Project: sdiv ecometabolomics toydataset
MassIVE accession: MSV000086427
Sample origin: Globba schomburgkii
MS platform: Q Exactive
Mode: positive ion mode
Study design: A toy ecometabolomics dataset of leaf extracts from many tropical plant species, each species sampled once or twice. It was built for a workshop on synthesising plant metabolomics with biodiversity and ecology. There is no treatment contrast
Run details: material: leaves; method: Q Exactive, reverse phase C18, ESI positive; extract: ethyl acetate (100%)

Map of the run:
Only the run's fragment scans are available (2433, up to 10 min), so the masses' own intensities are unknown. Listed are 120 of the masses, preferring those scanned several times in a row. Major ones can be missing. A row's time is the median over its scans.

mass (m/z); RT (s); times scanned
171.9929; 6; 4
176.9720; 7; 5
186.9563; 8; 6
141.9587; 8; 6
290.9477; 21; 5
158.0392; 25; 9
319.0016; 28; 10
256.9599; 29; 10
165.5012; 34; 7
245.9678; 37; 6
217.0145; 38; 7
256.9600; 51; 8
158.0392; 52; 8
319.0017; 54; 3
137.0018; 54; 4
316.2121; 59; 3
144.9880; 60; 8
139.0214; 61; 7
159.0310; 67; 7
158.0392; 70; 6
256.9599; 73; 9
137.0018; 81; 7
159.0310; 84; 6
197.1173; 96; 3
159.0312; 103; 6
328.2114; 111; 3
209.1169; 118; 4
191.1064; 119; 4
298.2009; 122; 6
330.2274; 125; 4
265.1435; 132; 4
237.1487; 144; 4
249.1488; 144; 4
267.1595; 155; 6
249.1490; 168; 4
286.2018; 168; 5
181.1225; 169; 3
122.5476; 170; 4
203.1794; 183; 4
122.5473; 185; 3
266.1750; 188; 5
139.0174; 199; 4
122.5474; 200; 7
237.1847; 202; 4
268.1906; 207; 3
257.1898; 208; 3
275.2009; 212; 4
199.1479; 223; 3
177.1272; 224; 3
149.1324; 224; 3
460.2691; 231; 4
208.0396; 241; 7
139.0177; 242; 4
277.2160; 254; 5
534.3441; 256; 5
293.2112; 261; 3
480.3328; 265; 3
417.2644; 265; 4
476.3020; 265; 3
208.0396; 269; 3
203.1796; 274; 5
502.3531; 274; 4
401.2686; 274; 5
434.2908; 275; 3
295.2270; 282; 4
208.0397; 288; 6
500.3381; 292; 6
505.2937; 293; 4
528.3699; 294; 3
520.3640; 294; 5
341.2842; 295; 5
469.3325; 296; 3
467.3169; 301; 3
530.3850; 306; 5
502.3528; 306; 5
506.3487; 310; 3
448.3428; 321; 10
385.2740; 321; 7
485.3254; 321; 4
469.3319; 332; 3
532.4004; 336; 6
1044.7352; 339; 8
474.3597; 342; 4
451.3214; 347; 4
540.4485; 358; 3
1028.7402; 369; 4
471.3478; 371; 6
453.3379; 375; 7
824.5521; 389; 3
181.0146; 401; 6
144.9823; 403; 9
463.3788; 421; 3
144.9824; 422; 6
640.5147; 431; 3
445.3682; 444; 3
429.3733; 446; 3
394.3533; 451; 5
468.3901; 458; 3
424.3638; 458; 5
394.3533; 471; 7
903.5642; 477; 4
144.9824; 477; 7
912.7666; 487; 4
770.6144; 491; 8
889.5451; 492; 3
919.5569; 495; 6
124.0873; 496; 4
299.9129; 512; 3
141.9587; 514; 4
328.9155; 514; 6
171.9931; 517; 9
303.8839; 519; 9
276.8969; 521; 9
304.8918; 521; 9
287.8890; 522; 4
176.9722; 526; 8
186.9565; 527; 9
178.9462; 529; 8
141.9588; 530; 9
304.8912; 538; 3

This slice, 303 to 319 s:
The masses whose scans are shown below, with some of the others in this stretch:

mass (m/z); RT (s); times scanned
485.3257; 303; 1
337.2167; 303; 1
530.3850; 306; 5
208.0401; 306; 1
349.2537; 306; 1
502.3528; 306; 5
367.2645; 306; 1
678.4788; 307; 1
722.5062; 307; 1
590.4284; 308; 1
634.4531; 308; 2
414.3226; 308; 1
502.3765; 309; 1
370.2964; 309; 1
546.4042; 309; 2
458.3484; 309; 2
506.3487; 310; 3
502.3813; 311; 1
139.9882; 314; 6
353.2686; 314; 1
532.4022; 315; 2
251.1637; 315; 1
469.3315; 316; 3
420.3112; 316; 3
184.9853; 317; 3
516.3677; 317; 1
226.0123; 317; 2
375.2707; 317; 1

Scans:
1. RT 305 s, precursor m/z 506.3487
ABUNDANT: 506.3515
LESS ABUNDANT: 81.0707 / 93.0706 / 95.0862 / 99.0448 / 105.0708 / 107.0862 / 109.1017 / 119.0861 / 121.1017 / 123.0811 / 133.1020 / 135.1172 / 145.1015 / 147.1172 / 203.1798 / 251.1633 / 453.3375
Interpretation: Best ion formula, uncertain: C29H48NO6+.
Peak formulas, by exact mass: 506.3515 = precursor; 251.1633 = C15H23O3+; 203.1798 = C15H23+; 147.1172 = C11H15+; 145.1015 = C11H13+; 135.1172 = C10H15+; 133.1020 = C10H13+; 123.0811 = C8H11O+; 121.1017 = C9H13+; 119.0861 = C9H11+; 109.1017 = C8H13+; 107.0862 = C8H11+; 105.0708 = C8H9+; 99.0448 = C5H7O2+; 95.0862 = C7H11+; 93.0706 = C7H9+; 81.0707 = C6H9+

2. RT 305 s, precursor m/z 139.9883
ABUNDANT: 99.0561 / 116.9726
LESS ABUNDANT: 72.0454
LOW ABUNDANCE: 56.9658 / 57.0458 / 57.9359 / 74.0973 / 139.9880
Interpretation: Unassigned.

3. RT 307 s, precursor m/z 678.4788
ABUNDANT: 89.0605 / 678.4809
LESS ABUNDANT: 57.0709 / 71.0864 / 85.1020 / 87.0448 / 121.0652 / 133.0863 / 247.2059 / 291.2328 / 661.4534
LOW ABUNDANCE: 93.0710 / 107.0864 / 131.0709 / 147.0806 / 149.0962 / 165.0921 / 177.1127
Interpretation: Ion C35H68NO11+, likely [M+NH4]+ of C35H64O11; structure open. Class: Phenol ethers.
Peak formulas, by exact mass: 678.4809 = precursor; 661.4534 = C35H65O11+ (NH3 lost); 291.2328 = C19H31O2+; 247.2059 = C17H27O+; 177.1127 = C8H17O4+; 165.0921 = C10H13O2+; 149.0962 = C10H13O+; 147.0806 = C10H11O+; 133.0863 = C6H13O3+; 131.0709 = C6H11O3+; 121.0652 = C8H9O+; 107.0864 = C8H11+; 93.0710 = C7H9+; 89.0605 = C4H9O2+; 87.0448 = C4H7O2+; 85.1020 = C6H13+; 71.0864 = C5H11+; 57.0709 = C4H9+
Candidates for C35H64O11 [M+NH4]+, with the chance of each: CCCCCCCCCc1ccc(OCCOCCOCCOCCOCCOCCOCCOCCOCCOCCO)cc1 (29%); CCCCCCC(C)(C)c1ccc(OCCOCCOCCOCCOCCOCCOCCOCCOCCOCCO)cc1 (14%); CC(C)C(C)CC(C)(C)c1ccc(OCCOCCOCCOCCOCCOCCOCCOCCOCCOCCO)cc1 (6%); CC(C)CCCCCCc1ccc(OCCOCCOCCOCCOCCOCCOCCOCCOCCOCCO)cc1 (3%); something else (48%)

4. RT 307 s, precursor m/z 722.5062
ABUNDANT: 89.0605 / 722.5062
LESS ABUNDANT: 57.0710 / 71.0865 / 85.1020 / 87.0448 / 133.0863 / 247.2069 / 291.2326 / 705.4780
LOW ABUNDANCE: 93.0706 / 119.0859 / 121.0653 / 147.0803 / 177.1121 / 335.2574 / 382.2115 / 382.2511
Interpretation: Tentatively CCCCCCCCCc1ccc(OCCOCCOCCOCCOCCOCCOCCOCCOCCOCCOCCO)cc1 or a related isomer (C37H68O12, [M+NH4]+). Class: Phenol ethers.
Peak formulas, by exact mass: 722.5062 = precursor; 705.4780 = C37H69O12+ (NH3 lost); 335.2574 = C21H35O3+; 291.2326 = C19H31O2+; 247.2069 = C17H27O+; 177.1121 = C8H17O4+; 147.0803 = C10H11O+; 133.0863 = C6H13O3+; 121.0653 = C8H9O+; 119.0859 = C9H11+; 93.0706 = C7H9+; 89.0605 = C4H9O2+; 87.0448 = C4H7O2+; 85.1020 = C6H13+; 71.0865 = C5H11+; 57.0710 = C4H9+
Candidates for C37H68O12 [M+NH4]+, with the chance of each: CCCCCCCCCc1ccc(OCCOCCOCCOCCOCCOCCOCCOCCOCCOCCOCCO)cc1 (37%); CCCCCCC(C)(C)c1ccc(OCCOCCOCCOCCOCCOCCOCCOCCOCCOCCOCCO)cc1 (11%); CCC(C)CCC(CC)c1ccc(OCCOCCOCCOCCOCCOCCOCCOCCOCCOCCOCCO)cc1 (6%); something else (46%)

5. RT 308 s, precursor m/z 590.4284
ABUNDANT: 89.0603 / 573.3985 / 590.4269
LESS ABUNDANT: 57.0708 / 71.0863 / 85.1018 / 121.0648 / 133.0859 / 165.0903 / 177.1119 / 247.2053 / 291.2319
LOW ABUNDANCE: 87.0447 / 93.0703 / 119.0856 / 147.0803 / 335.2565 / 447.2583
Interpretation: Tentatively CCCCCCCCCc1ccc(OCCOCCOCCOCCOCCOCCOCCOCCO)cc1 or a related isomer (C31H56O9, [M+NH4]+). Class: Phenol ethers.
Peak formulas, by exact mass: 590.4269 = precursor; 573.3985 = C31H57O9+ (NH3 lost); 447.2583 = C22H39O9+; 291.2319 = C19H31O2+; 247.2053 = C17H27O+; 165.0903 = C10H13O2+; 147.0803 = C10H11O+; 121.0648 = C8H9O+; 119.0856 = C9H11+; 93.0703 = C7H9+; 87.0447 = C4H7O2+; 85.1018 = C6H13+; 71.0863 = C5H11+; 57.0708 = C4H9+
Candidates for C31H56O9 [M+NH4]+, with the chance of each: CCCCCCCCCc1ccc(OCCOCCOCCOCCOCCOCCOCCOCCO)cc1 (42%); CCCCCCC(C)(C)c1ccc(OCCOCCOCCOCCOCCOCCOCCOCCO)cc1 (7%); CCC(C)CCC(CC)c1ccc(OCCOCCOCCOCCOCCOCCOCCOCCO)cc1 (3%); something else (48%)

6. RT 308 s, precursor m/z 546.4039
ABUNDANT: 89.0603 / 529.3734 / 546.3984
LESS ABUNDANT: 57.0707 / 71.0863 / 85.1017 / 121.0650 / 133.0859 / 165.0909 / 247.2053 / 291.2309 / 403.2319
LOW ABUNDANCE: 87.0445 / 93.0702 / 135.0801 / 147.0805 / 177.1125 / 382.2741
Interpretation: [M+NH4]+ of C29H52O8; best candidate, uncertain: CCCCCCCCCc1ccc(OCCOCCOCCOCCOCCOCCOCCO)cc1. Class: Phenol ethers.
Peak formulas, by exact mass: 546.3984 = precursor; 529.3734 = C29H53O8+ (NH3 lost); 403.2319 = C20H35O8+; 291.2309 = C19H31O2+; 247.2053 = C17H27O+; 165.0909 = C10H13O2+; 147.0805 = C10H11O+; 121.0650 = C8H9O+; 93.0702 = C7H9+; 87.0445 = C4H7O2+; 85.1017 = C6H13+; 71.0863 = C5H11+; 57.0707 = C4H9+
Candidates for C29H52O8 [M+NH4]+, with the chance of each: CCCCCCCCCc1ccc(OCCOCCOCCOCCOCCOCCOCCO)cc1 (55%); CCCCCCC(C)(C)c1ccc(OCCOCCOCCOCCOCCOCCOCCO)cc1 (9%); CCC(C)CCC(CC)c1ccc(OCCOCCOCCOCCOCCOCCOCCO)cc1 (4%); something else (32%)

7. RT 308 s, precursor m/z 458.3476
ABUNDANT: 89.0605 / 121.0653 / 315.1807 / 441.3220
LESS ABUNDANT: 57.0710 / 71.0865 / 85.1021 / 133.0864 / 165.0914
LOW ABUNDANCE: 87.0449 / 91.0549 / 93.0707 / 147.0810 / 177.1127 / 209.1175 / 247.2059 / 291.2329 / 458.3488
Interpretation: Tentatively CCCCCCC(C)(C)c1ccc(OCCOCCOCCOCCOCCO)cc1 or a related isomer (C25H44O6, [M+NH4]+). Class: Benzene and substituted derivatives.
Peak formulas, by exact mass: 458.3488 = precursor; 441.3220 = C25H45O6+ (NH3 lost); 315.1807 = C16H27O6+; 247.2059 = C17H27O+; 209.1175 = C12H17O3+; 165.0914 = C10H13O2+; 147.0810 = C10H11O+; 121.0653 = C8H9O+; 93.0707 = C7H9+; 91.0549 = C7H7+; 87.0449 = C4H7O2+; 85.1021 = C6H13+; 71.0865 = C5H11+; 57.0710 = C4H9+
Candidates for C25H44O6 [M+NH4]+, with the chance of each: CCCCCCC(C)(C)c1ccc(OCCOCCOCCOCCOCCO)cc1 (40%); CCCCCCCCCc1ccc(OCCOCCOCCOCCOCCO)cc1 (12%); CCC(C)CCC(CC)c1ccc(OCCOCCOCCOCCOCCO)cc1 (3%); something else (45%)

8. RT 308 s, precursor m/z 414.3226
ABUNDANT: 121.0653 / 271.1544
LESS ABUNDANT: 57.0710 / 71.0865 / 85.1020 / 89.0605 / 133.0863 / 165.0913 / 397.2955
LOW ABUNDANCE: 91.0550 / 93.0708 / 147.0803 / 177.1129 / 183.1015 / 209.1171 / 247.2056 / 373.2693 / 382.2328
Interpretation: Ion C23H44NO5+, likely [M+NH4]+ of C23H40O5; structure open.
Peak formulas, by exact mass: 397.2955 = C23H41O5+ (NH3 lost); 271.1544 = C14H23O5+; 209.1171 = C12H17O3+; 165.0913 = C10H13O2+; 147.0803 = C10H11O+; 121.0653 = C8H9O+; 93.0708 = C7H9+; 85.1020 = C6H13+; 71.0865 = C5H11+; 57.0710 = C4H9+

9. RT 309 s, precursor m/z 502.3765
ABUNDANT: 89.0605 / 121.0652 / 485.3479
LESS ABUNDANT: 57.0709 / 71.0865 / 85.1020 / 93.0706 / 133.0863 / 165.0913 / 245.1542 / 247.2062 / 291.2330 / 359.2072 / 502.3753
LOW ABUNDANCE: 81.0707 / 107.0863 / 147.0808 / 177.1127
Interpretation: Ion C27H52NO7+, likely [M+NH4]+ of C27H48O7; structure open. Class: Benzene and substituted derivatives.
Peak formulas, by exact mass: 502.3753 = precursor; 485.3479 = C27H49O7+ (NH3 lost); 359.2072 = C18H31O7+; 247.2062 = C17H27O+; 245.1542 = C16H21O2+; 165.0913 = C10H13O2+; 147.0808 = C10H11O+; 121.0652 = C8H9O+; 107.0863 = C8H11+; 93.0706 = C7H9+; 85.1020 = C6H13+; 81.0707 = C6H9+; 71.0865 = C5H11+; 57.0709 = C4H9+
Candidates for C27H48O7 [M+NH4]+, with the chance of each: CCCCCCC(C)(C)c1ccc(OCCOCCOCCOCCOCCOCCO)cc1 (21%); CCCCCCCCCc1ccc(OCCOCCOCCOCCOCCOCCO)cc1 (14%); something else (65%)

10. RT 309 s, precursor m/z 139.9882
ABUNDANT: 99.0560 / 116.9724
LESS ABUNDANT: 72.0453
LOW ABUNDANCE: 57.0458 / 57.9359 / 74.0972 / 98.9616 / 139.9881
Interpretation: Reads as inorganic or metal-containing ion. This scan alone may not settle the call.

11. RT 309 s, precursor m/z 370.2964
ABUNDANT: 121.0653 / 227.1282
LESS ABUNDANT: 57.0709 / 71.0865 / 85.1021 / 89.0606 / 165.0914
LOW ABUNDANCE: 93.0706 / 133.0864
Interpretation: Ion C21H40NO4+, likely [M+NH4]+ of C21H36O4; structure open. Class: Phenol ethers.
Peak formulas, by exact mass: 227.1282 = C12H19O4+; 165.0914 = C10H13O2+; 121.0653 = C8H9O+; 93.0706 = C7H9+; 85.1021 = C6H13+; 71.0865 = C5H11+; 57.0709 = C4H9+
Candidates for C21H36O4 [M+NH4]+, with the chance of each: CCCCCCC(C)(C)c1ccc(OCCOCCOCCO)cc1 (29%); something else (71%)

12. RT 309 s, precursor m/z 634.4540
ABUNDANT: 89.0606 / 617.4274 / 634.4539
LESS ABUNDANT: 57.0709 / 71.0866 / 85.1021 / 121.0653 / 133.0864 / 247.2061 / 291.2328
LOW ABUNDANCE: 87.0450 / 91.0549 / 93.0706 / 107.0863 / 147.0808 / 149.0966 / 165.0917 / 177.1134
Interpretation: C33H60O10, seen as [M+NH4]+. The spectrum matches Nonoxynol-9, O(CCOCCOCCOCCOCCO)CCOCCOCCOCCOc1ccc(CCCCCCCCC)cc1 (MSI level 2). Belongs to Benzenoids > Phenol ethers.
Peak formulas, by exact mass: 634.4539 = precursor; 617.4274 = C33H61O10+ (NH3 lost); 291.2328 = C19H31O2+; 247.2061 = C17H27O+; 177.1134 = C8H17O4+; 165.0917 = C10H13O2+; 149.0966 = C10H13O+; 147.0808 = C10H11O+; 133.0864 = C6H13O3+; 121.0653 = C8H9O+; 93.0706 = C7H9+; 91.0549 = C7H7+ benzyl/tropylium; 89.0606 = C4H9O2+; 87.0450 = C4H7O2+; 85.1021 = C6H13+; 71.0866 = C5H11+; 57.0709 = C4H9+

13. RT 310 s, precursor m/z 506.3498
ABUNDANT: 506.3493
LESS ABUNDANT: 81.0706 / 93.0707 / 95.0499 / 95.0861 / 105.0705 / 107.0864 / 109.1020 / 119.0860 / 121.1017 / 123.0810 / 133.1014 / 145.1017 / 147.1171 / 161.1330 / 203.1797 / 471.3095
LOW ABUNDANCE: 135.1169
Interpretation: Best ion formula, uncertain: C29H48NO6+.
Peak formulas, by exact mass: 506.3493 = precursor; 471.3095 = C29H43O5+ (H2O + NH3 lost); 203.1797 = C15H23+; 161.1330 = C12H17+; 147.1171 = C11H15+; 145.1017 = C11H13+; 135.1169 = C10H15+; 133.1014 = C10H13+; 123.0810 = C8H11O+; 121.1017 = C9H13+; 119.0860 = C9H11+; 109.1020 = C8H13+; 107.0864 = C8H11+; 105.0705 = C8H9+; 95.0861 = C7H11+; 95.0499 = C6H7O+; 93.0707 = C7H9+; 81.0706 = C6H9+

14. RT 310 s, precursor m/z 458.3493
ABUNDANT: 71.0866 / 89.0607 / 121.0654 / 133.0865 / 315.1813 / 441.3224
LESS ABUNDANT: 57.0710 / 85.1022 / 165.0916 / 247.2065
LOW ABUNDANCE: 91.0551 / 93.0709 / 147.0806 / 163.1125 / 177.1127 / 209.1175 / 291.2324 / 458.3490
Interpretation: Tentatively CCCCCCC(C)(C)c1ccc(OCCOCCOCCOCCOCCO)cc1 or a related isomer (C25H44O6, [M+NH4]+). Class: Benzene and substituted derivatives.
Peak formulas, by exact mass: 458.3490 = precursor; 441.3224 = C25H45O6+ (NH3 lost); 315.1813 = C16H27O6+; 247.2065 = C17H27O+; 209.1175 = C12H17O3+; 165.0916 = C10H13O2+; 147.0806 = C10H11O+; 121.0654 = C8H9O+; 93.0709 = C7H9+; 85.1022 = C6H13+; 71.0866 = C5H11+; 57.0710 = C4H9+
Candidates for C25H44O6 [M+NH4]+, with the chance of each: CCCCCCC(C)(C)c1ccc(OCCOCCOCCOCCOCCO)cc1 (40%); CCCCCCCCCc1ccc(OCCOCCOCCOCCOCCO)cc1 (12%); CCC(C)CCC(CC)c1ccc(OCCOCCOCCOCCOCCO)cc1 (3%); something else (45%)

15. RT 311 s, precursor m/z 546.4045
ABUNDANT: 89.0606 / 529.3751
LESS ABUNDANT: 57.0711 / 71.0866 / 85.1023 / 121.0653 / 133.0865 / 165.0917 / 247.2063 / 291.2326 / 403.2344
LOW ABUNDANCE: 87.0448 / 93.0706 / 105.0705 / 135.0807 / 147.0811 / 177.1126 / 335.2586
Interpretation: Low-mass fragments fit 105.0705 C8H9+, 93.0706 C7H9+, 89.0606 C4H9O2+, 87.0448 C4H7O2+, 85.1023 C6H13+, 71.0866 C5H11+, 57.0711 C4H9+. Candidate ion formulas, none certain: C29H56NO8+ 0.17.

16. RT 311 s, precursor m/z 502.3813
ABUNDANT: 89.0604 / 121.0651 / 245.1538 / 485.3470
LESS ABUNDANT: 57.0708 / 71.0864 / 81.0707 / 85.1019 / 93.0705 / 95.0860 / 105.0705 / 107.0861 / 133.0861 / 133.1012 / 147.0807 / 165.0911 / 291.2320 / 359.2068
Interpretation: Low-mass fragments fit 133.1012 C10H13+, 107.0861 C8H11+, 105.0705 C8H9+, 95.0860 C7H11+, 93.0705 C7H9+, 89.0604 C4H9O2+, 85.1019 C6H13+, 81.0707 C6H9+, 71.0864 C5H11+, 57.0708 C4H9+.

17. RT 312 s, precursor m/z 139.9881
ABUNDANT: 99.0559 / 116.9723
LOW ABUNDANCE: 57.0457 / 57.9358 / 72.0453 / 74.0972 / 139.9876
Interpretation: Reads as inorganic or metal-containing ion. This scan alone may not settle the call.

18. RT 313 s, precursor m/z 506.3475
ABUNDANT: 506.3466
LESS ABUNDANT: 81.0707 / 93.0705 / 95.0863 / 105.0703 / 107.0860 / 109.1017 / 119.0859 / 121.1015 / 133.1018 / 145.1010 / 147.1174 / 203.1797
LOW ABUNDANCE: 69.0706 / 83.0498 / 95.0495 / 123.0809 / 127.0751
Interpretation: Best ion formula, uncertain: C29H48NO6+.
Peak formulas, by exact mass: 506.3466 = precursor; 203.1797 = C15H23+; 147.1174 = C11H15+; 145.1010 = C11H13+; 133.1018 = C10H13+; 127.0751 = C7H11O2+; 123.0809 = C8H11O+; 121.1015 = C9H13+; 119.0859 = C9H11+; 109.1017 = C8H13+; 107.0860 = C8H11+; 105.0703 = C8H9+; 95.0863 = C7H11+; 95.0495 = C6H7O+; 93.0705 = C7H9+; 83.0498 = C5H7O+; 81.0707 = C6H9+; 69.0706 = C5H9+

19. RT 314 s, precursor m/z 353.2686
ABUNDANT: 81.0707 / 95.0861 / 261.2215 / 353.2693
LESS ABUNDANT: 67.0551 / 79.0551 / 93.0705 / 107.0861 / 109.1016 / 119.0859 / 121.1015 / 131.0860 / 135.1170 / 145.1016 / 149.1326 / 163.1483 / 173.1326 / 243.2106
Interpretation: [M+H]+ of MG 18:3, C21H36O4.
Peak formulas, by exact mass: 353.2693 = precursor; 261.2215 = C18H29O+ (C3H8O3 lost); 243.2106 = C18H27+; 173.1326 = C13H17+; 163.1483 = C12H19+; 149.1326 = C11H17+; 145.1016 = C11H13+; 135.1170 = C10H15+; 131.0860 = C10H11+; 121.1015 = C9H13+; 119.0859 = C9H11+; 109.1016 = C8H13+; 107.0861 = C8H11+; 95.0861 = C7H11+; 93.0705 = C7H9+; 81.0707 = C6H9+; 79.0551 = C6H7+; 67.0551 = C5H7+

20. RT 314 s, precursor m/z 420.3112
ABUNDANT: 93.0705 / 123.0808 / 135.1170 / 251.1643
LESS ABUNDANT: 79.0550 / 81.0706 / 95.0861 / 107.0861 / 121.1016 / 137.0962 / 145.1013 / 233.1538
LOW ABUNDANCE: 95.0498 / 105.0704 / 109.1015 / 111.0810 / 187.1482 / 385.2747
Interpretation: The ion is C25H42NO4+. Class: Prenol lipids.
Peak formulas, by exact mass: 385.2747 = C25H37O3+ (H2O + NH3 lost); 251.1643 = C15H23O3+; 233.1538 = C15H21O2+; 187.1482 = C14H19+; 145.1013 = C11H13+; 137.0962 = C9H13O+; 135.1170 = C10H15+; 123.0808 = C8H11O+; 121.1016 = C9H13+; 111.0810 = C7H11O+; 109.1015 = C8H13+; 107.0861 = C8H11+; 105.0704 = C8H9+; 95.0861 = C7H11+; 95.0498 = C6H7O+; 93.0705 = C7H9+; 81.0706 = C6H9+; 79.0550 = C6H7+

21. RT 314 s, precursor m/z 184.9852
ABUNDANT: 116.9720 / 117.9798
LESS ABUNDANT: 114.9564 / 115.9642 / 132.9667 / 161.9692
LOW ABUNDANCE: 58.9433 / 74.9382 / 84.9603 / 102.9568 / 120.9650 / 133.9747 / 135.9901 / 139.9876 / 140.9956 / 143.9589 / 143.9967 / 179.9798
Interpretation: Reads as inorganic or metal-containing ion.

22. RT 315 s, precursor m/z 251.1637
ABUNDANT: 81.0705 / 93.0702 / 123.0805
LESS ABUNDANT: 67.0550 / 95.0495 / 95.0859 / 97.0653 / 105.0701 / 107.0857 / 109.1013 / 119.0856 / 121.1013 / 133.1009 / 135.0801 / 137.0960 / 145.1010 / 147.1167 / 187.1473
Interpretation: The ion is C15H23O3+.
Peak formulas, by exact mass: 187.1473 = C14H19+ (CH2O2 + H2O lost); 147.1167 = C11H15+; 145.1010 = C11H13+; 137.0960 = C9H13O+; 135.0801 = C9H11O+; 133.1009 = C10H13+; 123.0805 = C8H11O+; 121.1013 = C9H13+; 119.0856 = C9H11+; 109.1013 = C8H13+; 107.0857 = C8H11+; 105.0701 = C8H9+; 97.0653 = C6H9O+; 95.0859 = C7H11+; 95.0495 = C6H7O+; 93.0702 = C7H9+; 81.0705 = C6H9+; 67.0550 = C5H7+

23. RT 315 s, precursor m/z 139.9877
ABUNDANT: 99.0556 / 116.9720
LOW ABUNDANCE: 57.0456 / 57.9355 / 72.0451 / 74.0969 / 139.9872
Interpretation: Reads as inorganic or metal-containing ion. This scan alone may not settle the call.

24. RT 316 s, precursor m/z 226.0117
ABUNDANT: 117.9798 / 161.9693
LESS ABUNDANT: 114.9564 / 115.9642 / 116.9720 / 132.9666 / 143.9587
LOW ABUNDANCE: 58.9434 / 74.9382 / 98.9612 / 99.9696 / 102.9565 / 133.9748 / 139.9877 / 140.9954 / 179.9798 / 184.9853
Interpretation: Reads as inorganic or metal-containing ion.

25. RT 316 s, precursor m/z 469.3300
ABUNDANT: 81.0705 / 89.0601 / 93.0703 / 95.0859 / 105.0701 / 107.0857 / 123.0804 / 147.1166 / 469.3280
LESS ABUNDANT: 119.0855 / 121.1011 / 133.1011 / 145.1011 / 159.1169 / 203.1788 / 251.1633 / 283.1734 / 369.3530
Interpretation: Low-mass fragments fit 159.1169 C12H15+, 133.1011 C10H13+, 121.1011 C9H13+, 119.0855 C9H11+, 107.0857 C8H11+, 105.0701 C8H9+, 95.0859 C7H11+, 93.0703 C7H9+, 89.0601 C4H9O2+, 81.0705 C6H9+. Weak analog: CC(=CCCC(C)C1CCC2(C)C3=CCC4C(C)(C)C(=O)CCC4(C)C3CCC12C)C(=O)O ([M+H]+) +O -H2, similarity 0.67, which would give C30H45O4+.

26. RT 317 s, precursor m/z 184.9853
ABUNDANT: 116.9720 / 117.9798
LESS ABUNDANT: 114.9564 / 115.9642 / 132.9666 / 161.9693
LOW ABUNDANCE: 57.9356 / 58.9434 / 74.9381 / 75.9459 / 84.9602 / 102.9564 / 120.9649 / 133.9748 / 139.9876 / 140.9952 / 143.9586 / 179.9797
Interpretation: Reads as inorganic or metal-containing ion.

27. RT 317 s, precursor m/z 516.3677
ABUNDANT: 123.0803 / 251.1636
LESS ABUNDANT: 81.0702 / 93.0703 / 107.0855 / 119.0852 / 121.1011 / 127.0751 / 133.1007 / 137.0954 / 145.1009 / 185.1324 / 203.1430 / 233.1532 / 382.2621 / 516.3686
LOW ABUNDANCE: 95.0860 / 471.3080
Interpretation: Best ion formula, uncertain: C31H50NO5+.
Peak formulas, by exact mass: 516.3686 = precursor; 471.3080 = C29H43O5+ (C2H7N lost); 382.2621 = C21H36NO5+; 251.1636 = C15H23O3+; 233.1532 = C15H21O2+; 203.1430 = C14H19O+; 185.1324 = C14H17+; 145.1009 = C11H13+; 137.0954 = C9H13O+; 133.1007 = C10H13+; 127.0751 = C7H11O2+; 123.0803 = C8H11O+; 121.1011 = C9H13+; 119.0852 = C9H11+; 107.0855 = C8H11+; 95.0860 = C7H11+; 93.0703 = C7H9+; 81.0702 = C6H9+
Candidates for C31H49NO5 [M+H]+, with the chance of each: CC(=O)OC1CC2(C)C(C1=C(CC=C(C)C)C(C)=O)C(N)C(O)C1C3(C)CCC(O)C(C)C3CCC12C (7%); CC(=O)OC1CC2(C)C(CC(O)C3C4(C)CC(N)C(O)C(C)C4CCC32C)C1=C(CC=C(C)C)C(C)=O (4%); CC(=O)OC1CC2(C)C(CC(O)C3C4(C)CCC(O)C(C)C4CCC32C)C1=C(CCC=C(C)C)C(N)=O (3%); something else (86%)

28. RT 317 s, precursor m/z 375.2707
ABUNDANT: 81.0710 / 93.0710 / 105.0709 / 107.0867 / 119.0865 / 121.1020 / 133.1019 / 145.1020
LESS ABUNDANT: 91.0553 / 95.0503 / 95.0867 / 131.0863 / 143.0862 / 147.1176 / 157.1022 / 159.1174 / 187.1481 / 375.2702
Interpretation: Best ion formula, uncertain: C27H35O+.
Peak formulas, by exact mass: 375.2702 = precursor; 187.1481 = C14H19+; 159.1174 = C12H15+; 157.1022 = C12H13+; 147.1176 = C11H15+; 145.1020 = C11H13+; 143.0862 = C11H11+; 133.1019 = C10H13+; 131.0863 = C10H11+; 121.1020 = C9H13+; 119.0865 = C9H11+; 107.0867 = C8H11+; 105.0709 = C8H9+; 95.0867 = C7H11+; 95.0503 = C6H7O+; 93.0710 = C7H9+; 91.0553 = C7H7+; 81.0710 = C6H9+
Candidates, with the chance of each: 3-hydroxy-10'-apo-alpha-carotenal, CC(C=CC=O)=CC=CC=C(C)C=CC=C(C)C=CC1C(C)=CC(O)CC1(C)C as [M+H-H2O]+ (13%); CC(C=CC=O)=CC=CC=C(C)C=CC=C(C)C=CC1C(C)=CC=CC1(C)C as [M+H]+ (in silico) (9%); something else (78%)

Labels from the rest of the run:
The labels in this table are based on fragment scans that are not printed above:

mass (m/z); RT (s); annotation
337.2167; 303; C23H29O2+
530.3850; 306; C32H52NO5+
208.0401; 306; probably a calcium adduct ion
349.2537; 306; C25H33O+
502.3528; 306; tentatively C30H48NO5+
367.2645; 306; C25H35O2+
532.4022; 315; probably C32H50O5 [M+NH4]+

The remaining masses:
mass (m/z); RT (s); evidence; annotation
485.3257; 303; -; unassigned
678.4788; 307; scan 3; probably C35H64O11 [M+NH4]+, in a PEG-type series, so probably a contaminant
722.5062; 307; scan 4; tentatively CCCCCCCCCc1ccc(OCCOCCOCCOCCOCCOCCOCCOCCOCCOCCOCCO)cc1 or an isomer, C37H68O12 [M+NH4]+, usually a lab contaminant
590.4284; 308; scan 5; tentatively CCCCCCCCCc1ccc(OCCOCCOCCOCCOCCOCCOCCOCCO)cc1 or an isomer, C31H56O9 [M+NH4]+, usually a lab contaminant
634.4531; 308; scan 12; putatively Nonoxynol-9, C33H60O10 [M+NH4]+, usually a lab contaminant
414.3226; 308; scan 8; probably C23H40O5 [M+NH4]+, in a PEG-type series, so probably a contaminant
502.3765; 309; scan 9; probably C27H48O7 [M+NH4]+, in a PEG-type series, so probably a contaminant
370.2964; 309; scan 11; probably C21H36O4 [M+NH4]+, in a PEG-type series, so probably a contaminant
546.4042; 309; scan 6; tentatively CCCCCCCCCc1ccc(OCCOCCOCCOCCOCCOCCOCCO)cc1, C29H52O8 [M+NH4]+, usually a lab contaminant
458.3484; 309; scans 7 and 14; tentatively CCCCCCC(C)(C)c1ccc(OCCOCCOCCOCCOCCO)cc1 or an isomer, C25H44O6 [M+NH4]+, usually a lab contaminant
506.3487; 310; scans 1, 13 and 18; tentatively C29H48NO6+
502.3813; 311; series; likely an ethoxylated polymer, in a series 44.026 Da apart in neutral mass
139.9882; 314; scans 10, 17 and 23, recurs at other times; probably an inorganic or metal-containing ion (perhaps background, or a peak's tail)
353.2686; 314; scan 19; MG 18:3, C21H36O4 [M+H]+
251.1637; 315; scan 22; C15H23O3+
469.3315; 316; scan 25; unassigned
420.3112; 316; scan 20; C25H42NO4+
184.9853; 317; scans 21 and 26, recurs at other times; probably an inorganic or metal-containing ion (perhaps background, or a peak's tail)
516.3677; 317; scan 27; tentatively C31H50NO5+
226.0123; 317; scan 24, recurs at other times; probably an inorganic or metal-containing ion (perhaps background, or a peak's tail)
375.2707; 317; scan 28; tentatively C27H35O+